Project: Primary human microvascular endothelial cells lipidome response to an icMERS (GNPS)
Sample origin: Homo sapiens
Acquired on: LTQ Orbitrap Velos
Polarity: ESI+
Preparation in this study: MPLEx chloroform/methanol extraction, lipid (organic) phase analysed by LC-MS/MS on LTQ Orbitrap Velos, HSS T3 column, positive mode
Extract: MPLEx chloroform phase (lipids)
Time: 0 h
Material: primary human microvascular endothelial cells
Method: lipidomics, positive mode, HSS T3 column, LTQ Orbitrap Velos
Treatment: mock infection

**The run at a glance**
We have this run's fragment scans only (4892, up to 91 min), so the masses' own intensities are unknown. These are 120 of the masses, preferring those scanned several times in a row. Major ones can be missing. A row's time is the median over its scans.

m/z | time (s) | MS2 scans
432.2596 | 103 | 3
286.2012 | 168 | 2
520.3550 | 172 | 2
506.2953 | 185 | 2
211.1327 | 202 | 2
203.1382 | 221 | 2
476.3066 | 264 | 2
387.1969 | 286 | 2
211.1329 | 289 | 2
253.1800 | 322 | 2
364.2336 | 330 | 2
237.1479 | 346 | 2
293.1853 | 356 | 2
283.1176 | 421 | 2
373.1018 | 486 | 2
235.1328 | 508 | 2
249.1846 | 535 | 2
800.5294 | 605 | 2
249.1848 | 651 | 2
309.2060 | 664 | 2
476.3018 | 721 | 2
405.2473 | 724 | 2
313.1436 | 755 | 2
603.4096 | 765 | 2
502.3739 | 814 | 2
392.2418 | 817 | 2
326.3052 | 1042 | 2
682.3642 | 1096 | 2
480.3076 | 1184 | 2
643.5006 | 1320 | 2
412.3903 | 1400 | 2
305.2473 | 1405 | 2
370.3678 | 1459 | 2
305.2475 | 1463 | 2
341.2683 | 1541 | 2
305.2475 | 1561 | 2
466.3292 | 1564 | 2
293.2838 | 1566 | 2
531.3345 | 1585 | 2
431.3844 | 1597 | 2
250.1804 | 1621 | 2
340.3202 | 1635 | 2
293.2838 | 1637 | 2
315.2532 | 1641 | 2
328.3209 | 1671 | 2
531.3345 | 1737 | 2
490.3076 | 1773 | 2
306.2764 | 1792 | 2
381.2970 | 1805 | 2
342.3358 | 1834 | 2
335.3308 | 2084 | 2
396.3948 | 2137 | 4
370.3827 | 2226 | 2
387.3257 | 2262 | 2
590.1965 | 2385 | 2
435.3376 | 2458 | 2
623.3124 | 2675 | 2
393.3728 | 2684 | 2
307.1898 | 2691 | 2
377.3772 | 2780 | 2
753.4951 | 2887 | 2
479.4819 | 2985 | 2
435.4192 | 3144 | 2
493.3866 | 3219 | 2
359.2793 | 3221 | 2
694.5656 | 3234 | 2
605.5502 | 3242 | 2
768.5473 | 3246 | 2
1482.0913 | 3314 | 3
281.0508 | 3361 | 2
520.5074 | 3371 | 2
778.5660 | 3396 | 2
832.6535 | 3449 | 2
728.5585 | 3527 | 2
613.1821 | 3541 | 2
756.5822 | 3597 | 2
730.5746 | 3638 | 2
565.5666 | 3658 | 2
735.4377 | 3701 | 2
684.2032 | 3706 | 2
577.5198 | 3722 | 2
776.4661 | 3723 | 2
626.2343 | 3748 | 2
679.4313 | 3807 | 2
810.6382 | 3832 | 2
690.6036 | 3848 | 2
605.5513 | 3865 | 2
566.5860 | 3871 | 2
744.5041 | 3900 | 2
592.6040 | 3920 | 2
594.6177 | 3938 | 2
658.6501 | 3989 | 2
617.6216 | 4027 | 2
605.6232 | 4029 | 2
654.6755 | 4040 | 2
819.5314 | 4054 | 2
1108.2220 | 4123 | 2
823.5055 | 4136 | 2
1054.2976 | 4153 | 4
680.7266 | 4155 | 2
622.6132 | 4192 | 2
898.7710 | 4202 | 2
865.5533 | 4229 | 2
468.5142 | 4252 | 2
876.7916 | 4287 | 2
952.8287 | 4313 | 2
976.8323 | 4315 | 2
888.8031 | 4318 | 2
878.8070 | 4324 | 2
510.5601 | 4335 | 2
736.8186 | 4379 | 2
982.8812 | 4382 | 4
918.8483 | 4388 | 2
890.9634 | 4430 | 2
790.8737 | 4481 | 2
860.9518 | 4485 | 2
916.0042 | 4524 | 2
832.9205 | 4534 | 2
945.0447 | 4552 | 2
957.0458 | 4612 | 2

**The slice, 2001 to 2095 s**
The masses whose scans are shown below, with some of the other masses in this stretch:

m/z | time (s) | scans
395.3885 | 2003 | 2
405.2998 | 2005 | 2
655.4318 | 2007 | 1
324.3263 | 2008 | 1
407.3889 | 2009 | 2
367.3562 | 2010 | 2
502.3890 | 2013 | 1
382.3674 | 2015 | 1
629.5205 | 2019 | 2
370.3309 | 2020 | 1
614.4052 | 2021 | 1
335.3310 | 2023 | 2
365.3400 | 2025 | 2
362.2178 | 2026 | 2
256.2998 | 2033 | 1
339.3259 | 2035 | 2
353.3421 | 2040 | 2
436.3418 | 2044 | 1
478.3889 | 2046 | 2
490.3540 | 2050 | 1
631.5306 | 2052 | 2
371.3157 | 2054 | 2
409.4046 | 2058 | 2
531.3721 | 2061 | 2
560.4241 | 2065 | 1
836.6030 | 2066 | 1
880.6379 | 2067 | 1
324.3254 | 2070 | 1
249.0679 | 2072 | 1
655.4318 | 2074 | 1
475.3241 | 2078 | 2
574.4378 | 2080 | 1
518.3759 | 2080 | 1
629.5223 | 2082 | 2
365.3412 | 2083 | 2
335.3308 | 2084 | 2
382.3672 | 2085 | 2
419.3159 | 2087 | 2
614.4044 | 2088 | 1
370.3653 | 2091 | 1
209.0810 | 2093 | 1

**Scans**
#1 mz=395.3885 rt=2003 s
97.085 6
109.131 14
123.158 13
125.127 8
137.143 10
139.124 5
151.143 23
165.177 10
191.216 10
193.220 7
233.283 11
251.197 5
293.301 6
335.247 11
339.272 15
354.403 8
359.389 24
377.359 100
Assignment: The ion is C26H51O2+. A better scan would help confirm this. Some main peaks are unassigned, so the spectrum may be mixed.

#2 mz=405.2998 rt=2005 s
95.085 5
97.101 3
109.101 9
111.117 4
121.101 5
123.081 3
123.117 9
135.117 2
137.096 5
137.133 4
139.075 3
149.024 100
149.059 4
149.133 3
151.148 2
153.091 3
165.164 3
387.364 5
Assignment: C25H41O4+; most likely C25H40O4 as [M+H]+. No structure assigned.
Peaks:
  149.059 C9H9O2+
  149.024 C8H5O3+
  137.133 C10H17+
  137.096 C9H13O+
  123.117 C9H15+
  121.101 C9H13+
  111.117 C8H15+
  109.101 C8H13+
  95.085 C7H11+

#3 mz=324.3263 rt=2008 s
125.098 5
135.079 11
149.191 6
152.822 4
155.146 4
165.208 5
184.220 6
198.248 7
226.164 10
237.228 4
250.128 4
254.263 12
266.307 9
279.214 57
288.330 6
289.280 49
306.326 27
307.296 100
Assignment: The ion is C21H42NO+. A better scan would help confirm this. Some main peaks are unassigned, so the spectrum may be mixed.

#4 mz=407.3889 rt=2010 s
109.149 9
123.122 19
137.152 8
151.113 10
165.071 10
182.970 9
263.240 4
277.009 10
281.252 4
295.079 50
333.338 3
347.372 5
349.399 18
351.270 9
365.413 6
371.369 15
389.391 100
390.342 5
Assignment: The ion is C27H51O2+. A better scan would help confirm this. Some main peaks are unassigned, so the spectrum may be mixed.

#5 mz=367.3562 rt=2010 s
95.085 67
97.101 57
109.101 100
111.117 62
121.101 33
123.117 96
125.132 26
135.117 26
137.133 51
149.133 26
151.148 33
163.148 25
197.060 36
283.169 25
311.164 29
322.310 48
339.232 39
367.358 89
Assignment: C24H47O2+; most likely C24H46O2 as [M+H]+. No structure assigned.
Peaks:
  367.358 precursor
  163.148 C12H19+
  151.148 C11H19+
  149.133 C11H17+
  137.133 C10H17+
  135.117 C10H15+
  125.132 C9H17+
  123.117 C9H15+
  121.101 C9H13+
  111.117 C8H15+
  109.101 C8H13+
  97.101 C7H13+
  95.085 C7H11+

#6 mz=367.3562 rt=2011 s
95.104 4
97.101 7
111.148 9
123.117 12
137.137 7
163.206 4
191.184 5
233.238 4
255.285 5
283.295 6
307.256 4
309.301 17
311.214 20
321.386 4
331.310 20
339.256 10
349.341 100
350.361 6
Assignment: Tentative composition C24H47O2+.

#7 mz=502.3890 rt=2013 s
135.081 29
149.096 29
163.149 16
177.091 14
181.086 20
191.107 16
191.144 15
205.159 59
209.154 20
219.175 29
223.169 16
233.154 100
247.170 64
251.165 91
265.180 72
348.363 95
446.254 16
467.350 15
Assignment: Formula only (level 4): ion C31H52NO4+; adduct uncertain.
Peaks:
  348.363 C24H46N+ loss of C7H6O4
  265.180 C16H25O3+
  251.165 C15H23O3+
  247.170 C16H23O2+
  233.154 C15H21O2+
  223.169 C14H23O2+
  219.175 C15H23O+
  209.154 C13H21O2+
  205.159 C14H21O+
  191.144 C13H19O+
  191.107 C12H15O2+
  181.086 C10H13O3+
  177.091 C11H13O2+
  163.149 C12H19+
  149.096 C10H13O+
  135.081 C9H11O+

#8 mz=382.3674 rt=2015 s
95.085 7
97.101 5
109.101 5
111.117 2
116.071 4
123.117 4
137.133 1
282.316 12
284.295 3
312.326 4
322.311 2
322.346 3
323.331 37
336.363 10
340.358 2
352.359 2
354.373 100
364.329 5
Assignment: C24H48NO2+; most likely C24H47NO2 as [M+H]+. No structure assigned.
Peaks:
  354.373 C23H48NO+ loss of CO
  336.363 C23H46N+ loss of CH2O2
  323.331 C22H43O+ loss of C2H5NO
  282.316 C19H40N+ loss of C5H8O2
  109.101 C8H13+
  97.101 C7H13+
  95.085 C7H11+

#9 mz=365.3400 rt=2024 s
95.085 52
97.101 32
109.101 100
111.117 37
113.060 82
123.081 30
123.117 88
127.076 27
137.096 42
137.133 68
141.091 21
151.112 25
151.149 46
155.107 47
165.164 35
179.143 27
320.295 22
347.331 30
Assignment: Ranked ion formulas (unconfirmed): C24H45O2+, score 0.88. If C24H45O2+: peaks explained: 347.331 C24H43O+, 179.143 C12H19O+, 165.164 C12H21+, 155.107 C9H15O2+, 151.149 C11H19+, 151.112 C10H15O+, 141.091 C8H13O2+, 137.133 C10H17+, 137.096 C9H13O+, 127.076 C7H11O2+, 123.117 C9H15+, 123.081 C8H11O+, 113.060 C6H9O2+, 111.117 C8H15+, 109.101 C8H13+, 97.101 C7H13+, 95.085 C7H11+.

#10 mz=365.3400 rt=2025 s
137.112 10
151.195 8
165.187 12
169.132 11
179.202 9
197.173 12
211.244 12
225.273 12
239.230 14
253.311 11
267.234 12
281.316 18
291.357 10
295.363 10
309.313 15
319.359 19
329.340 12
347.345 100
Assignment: The ion is C24H45O2+. A better scan would help confirm this. Some main peaks are unassigned, so the spectrum may be mixed.

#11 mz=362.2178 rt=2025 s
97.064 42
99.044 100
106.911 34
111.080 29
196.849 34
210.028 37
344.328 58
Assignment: Tentative composition C17H32NO7+. A better scan would help confirm this.
Peaks:
  111.080 C7H11O+
  99.044 C5H7O2+
  97.064 C6H9O+

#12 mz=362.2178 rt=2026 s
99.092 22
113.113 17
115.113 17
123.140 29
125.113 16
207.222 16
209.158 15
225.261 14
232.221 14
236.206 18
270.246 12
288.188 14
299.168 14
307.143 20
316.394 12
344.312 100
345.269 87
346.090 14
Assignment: Tentative composition C17H32NO7+. A better scan would help confirm this. Some main peaks are unassigned, so the spectrum may be mixed.

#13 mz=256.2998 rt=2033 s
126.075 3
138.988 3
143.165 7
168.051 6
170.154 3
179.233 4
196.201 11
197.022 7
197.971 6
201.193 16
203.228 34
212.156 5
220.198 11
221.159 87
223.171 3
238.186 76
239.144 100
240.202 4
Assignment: Tentative composition C17H38N+. Some main peaks are unassigned, so the spectrum may be mixed.

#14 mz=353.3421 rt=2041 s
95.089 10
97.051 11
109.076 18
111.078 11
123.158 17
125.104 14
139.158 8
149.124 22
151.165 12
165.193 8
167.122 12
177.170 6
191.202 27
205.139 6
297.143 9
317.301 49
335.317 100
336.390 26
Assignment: The ion is C23H45O2+. A better scan would help confirm this. Some main peaks are unassigned, so the spectrum may be mixed.

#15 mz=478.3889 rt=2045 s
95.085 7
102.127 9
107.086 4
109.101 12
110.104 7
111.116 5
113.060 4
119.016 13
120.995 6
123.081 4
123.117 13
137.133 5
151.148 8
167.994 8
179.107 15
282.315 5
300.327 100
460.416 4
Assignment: Tentative composition C29H52NO4+.
Peaks:
  300.327 C19H42NO+ loss of C10H10O3
  282.315 C19H40N+ loss of C10H12O4
  179.107 C11H15O2+
  151.148 C11H19+
  137.133 C10H17+
  123.117 C9H15+
  111.116 C8H15+
  109.101 C8H13+
  107.086 C8H11+
  102.127 C6H16N+
  95.085 C7H11+

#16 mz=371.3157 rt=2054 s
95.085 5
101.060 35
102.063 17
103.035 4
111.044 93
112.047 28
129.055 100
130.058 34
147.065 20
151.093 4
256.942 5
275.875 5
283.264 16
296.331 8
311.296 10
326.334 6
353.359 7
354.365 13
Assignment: C22H43O4+; most likely C22H42O4 as [M+H]+. No structure assigned. Class: Fatty Acyls.
Peaks:
  283.264 C18H35O2+ loss of C4H8O2
  147.065 C6H11O4+
  129.055 C6H9O3+
  111.044 C6H7O2+
  101.060 C5H9O2+
  95.085 C7H11+

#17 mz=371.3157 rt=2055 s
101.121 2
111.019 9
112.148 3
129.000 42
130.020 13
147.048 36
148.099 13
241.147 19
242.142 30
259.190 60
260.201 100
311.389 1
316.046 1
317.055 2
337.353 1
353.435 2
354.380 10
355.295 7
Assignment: The ion is C22H43O4+. A better scan would help confirm this. Some main peaks are unassigned, so the spectrum may be mixed.

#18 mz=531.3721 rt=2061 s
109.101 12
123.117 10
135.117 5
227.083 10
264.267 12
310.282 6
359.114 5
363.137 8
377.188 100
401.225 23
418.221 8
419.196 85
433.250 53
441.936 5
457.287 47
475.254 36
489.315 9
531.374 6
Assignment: Small ions: 135.117 C10H15+, 123.117 C9H15+, 109.101 C8H13+.

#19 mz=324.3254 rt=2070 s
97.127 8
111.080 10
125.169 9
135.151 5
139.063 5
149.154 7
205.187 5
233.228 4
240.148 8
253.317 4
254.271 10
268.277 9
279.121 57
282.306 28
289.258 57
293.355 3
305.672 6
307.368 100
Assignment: Tentative composition C21H42NO+. A better scan would help confirm this. Some main peaks are unassigned, so the spectrum may be mixed.

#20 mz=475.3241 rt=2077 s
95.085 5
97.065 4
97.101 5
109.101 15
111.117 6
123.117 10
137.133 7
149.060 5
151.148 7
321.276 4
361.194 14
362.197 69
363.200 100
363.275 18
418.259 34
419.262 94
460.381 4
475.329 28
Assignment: Neutral losses: C4H8 to 419.262. Small ions: 151.148 C11H19+, 137.133 C10H17+, 123.117 C9H15+, 111.117 C8H15+, 109.101 C8H13+.

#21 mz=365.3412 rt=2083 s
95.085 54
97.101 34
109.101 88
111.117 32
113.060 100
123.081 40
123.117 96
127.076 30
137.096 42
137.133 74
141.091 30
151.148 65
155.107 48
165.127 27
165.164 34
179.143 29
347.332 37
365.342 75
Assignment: The ion is C24H45O2+.
Peaks:
  365.342 precursor
  347.332 C24H43O+ loss of H2O
  179.143 C12H19O+ loss of C12H26O
  165.164 C12H21+
  165.127 C11H17O+
  155.107 C9H15O2+
  151.148 C11H19+
  141.091 C8H13O2+
  137.133 C10H17+
  137.096 C9H13O+
  127.076 C7H11O2+
  123.117 C9H15+
  123.081 C8H11O+
  113.060 C6H9O2+
  111.117 C8H15+
  109.101 C8H13+
  97.101 C7H13+
  95.085 C7H11+

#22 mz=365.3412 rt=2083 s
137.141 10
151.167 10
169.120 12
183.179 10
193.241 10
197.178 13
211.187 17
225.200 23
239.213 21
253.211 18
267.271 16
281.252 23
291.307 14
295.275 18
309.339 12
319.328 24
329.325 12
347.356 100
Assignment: The ion is C24H45O2+. A better scan would help confirm this. Some main peaks are unassigned, so the spectrum may be mixed.

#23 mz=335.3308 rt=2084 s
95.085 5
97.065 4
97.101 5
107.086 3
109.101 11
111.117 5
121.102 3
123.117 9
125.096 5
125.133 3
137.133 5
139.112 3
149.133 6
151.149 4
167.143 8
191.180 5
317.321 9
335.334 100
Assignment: Level 3: related to the [M+H-H2O]+ ion of Lactobacillic acid, CCCCCCC1CC1CCCCCCCCCC(=O)O, with +C4H8 (+56.0626 Da). 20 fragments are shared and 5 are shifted. Ion formula C23H43O+. The scaffold is a hypothesis.
Peaks:
  335.334 precursor
  317.321 C23H41+ loss of H2O
  191.180 C14H23+ loss of C9H20O
  167.143 C11H19O+ loss of C12H24
  151.149 C11H19+ loss of C12H24O
  149.133 C11H17+ loss of C12H26O
  139.112 C9H15O+ loss of C14H28
  137.133 C10H17+ loss of C13H26O
  125.133 C9H17+
  125.096 C8H13O+
  123.117 C9H15+
  121.102 C9H13+
  111.117 C8H15+
  109.101 C8H13+
  107.086 C8H11+
  97.101 C7H13+
  97.065 C6H9O+
  95.085 C7H11+

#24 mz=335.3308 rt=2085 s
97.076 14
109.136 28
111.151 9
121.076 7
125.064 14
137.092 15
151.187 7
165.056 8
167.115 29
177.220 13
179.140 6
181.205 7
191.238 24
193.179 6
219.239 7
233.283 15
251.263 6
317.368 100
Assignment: The ion is C23H43O+. A better scan would help confirm this. Some main peaks are unassigned, so the spectrum may be mixed.

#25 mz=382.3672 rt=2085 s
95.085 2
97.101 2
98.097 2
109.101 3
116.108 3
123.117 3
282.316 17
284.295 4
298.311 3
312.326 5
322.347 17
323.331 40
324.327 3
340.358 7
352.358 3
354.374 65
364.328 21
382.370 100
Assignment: C24H48NO2+; most likely C24H47NO2 as [M+H]+. No structure assigned.
Peaks:
  382.370 precursor
  354.374 C23H48NO+ loss of CO
  352.358 C23H46NO+ loss of CH2O
  340.358 C22H46NO+ loss of C2H2O
  324.327 C21H42NO+ loss of C3H6O
  323.331 C22H43O+ loss of C2H5NO
  322.347 C22H44N+ loss of C2H4O2
  312.326 C20H42NO+ loss of C4H6O
  298.311 C19H40NO+ loss of C5H8O
  284.295 C18H38NO+ loss of C6H10O
  282.316 C19H40N+ loss of C5H8O2
  123.117 C9H15+
  116.108 C6H14NO+
  109.101 C8H13+

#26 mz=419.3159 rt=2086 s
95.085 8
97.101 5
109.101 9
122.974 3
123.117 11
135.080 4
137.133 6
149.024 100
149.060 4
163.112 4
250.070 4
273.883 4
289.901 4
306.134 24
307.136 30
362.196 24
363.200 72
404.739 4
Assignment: C26H43O4+; most likely C26H42O4 as [M+H]+. No structure assigned.

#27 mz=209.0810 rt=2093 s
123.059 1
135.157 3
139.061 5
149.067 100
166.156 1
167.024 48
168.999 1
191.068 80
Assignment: C11H13O4+; most likely C11H12O4 as [M+H]+. No structure assigned. Some main peaks are unassigned, so the spectrum may be mixed.

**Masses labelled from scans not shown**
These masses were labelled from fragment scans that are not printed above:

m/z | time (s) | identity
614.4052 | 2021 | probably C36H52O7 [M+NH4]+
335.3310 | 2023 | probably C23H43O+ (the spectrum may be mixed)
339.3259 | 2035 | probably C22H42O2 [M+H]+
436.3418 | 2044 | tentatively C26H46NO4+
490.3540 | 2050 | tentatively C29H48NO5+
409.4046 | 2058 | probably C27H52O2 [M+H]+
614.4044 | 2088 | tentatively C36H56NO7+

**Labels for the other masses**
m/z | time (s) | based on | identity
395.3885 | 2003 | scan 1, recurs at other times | probably C26H51O2+ (the spectrum may be mixed) (perhaps background, or a peak's tail)
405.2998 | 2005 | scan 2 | probably C25H40O4 [M+H]+
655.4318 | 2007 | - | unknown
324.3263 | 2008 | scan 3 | probably C21H42NO+ (the spectrum may be mixed)
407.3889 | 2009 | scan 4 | probably C27H51O2+ (the spectrum may be mixed)
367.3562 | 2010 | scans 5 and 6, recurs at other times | probably C24H46O2 [M+H]+ (perhaps background, or a peak's tail)
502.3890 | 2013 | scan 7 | C31H52NO4+
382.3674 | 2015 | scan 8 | probably C24H47NO2 [M+H]+
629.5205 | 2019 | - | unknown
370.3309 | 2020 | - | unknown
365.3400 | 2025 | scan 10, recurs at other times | probably C24H45O2+ (the spectrum may be mixed) (perhaps background, or a peak's tail)
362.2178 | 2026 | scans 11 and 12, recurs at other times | tentatively C17H32NO7+ (perhaps background, or a peak's tail)
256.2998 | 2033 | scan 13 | tentatively C17H38N+ (the spectrum may be mixed)
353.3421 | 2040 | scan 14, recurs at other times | probably C23H45O2+ (the spectrum may be mixed) (perhaps background, or a peak's tail)
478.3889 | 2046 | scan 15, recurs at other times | tentatively C29H52NO4+ (perhaps background, or a peak's tail)
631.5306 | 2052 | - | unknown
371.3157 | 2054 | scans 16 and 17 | probably C22H42O4 [M+H]+
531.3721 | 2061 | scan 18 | unknown
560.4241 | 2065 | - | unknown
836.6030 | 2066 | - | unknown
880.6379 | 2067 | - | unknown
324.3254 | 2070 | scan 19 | tentatively C21H42NO+ (the spectrum may be mixed)
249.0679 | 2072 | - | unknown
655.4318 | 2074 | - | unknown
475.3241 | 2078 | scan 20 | unknown
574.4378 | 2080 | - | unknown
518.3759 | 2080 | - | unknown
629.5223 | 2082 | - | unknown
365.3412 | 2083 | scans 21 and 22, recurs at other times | C24H45O2+ (perhaps background, or a peak's tail)
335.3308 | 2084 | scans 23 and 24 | C23H43O+
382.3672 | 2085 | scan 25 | probably C24H47NO2 [M+H]+
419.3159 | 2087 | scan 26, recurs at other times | probably C26H42O4 [M+H]+ (perhaps background, or a peak's tail)
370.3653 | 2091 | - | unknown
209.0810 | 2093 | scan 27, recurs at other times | probably C11H12O4 [M+H]+ (the spectrum may be mixed) (perhaps background, or a peak's tail)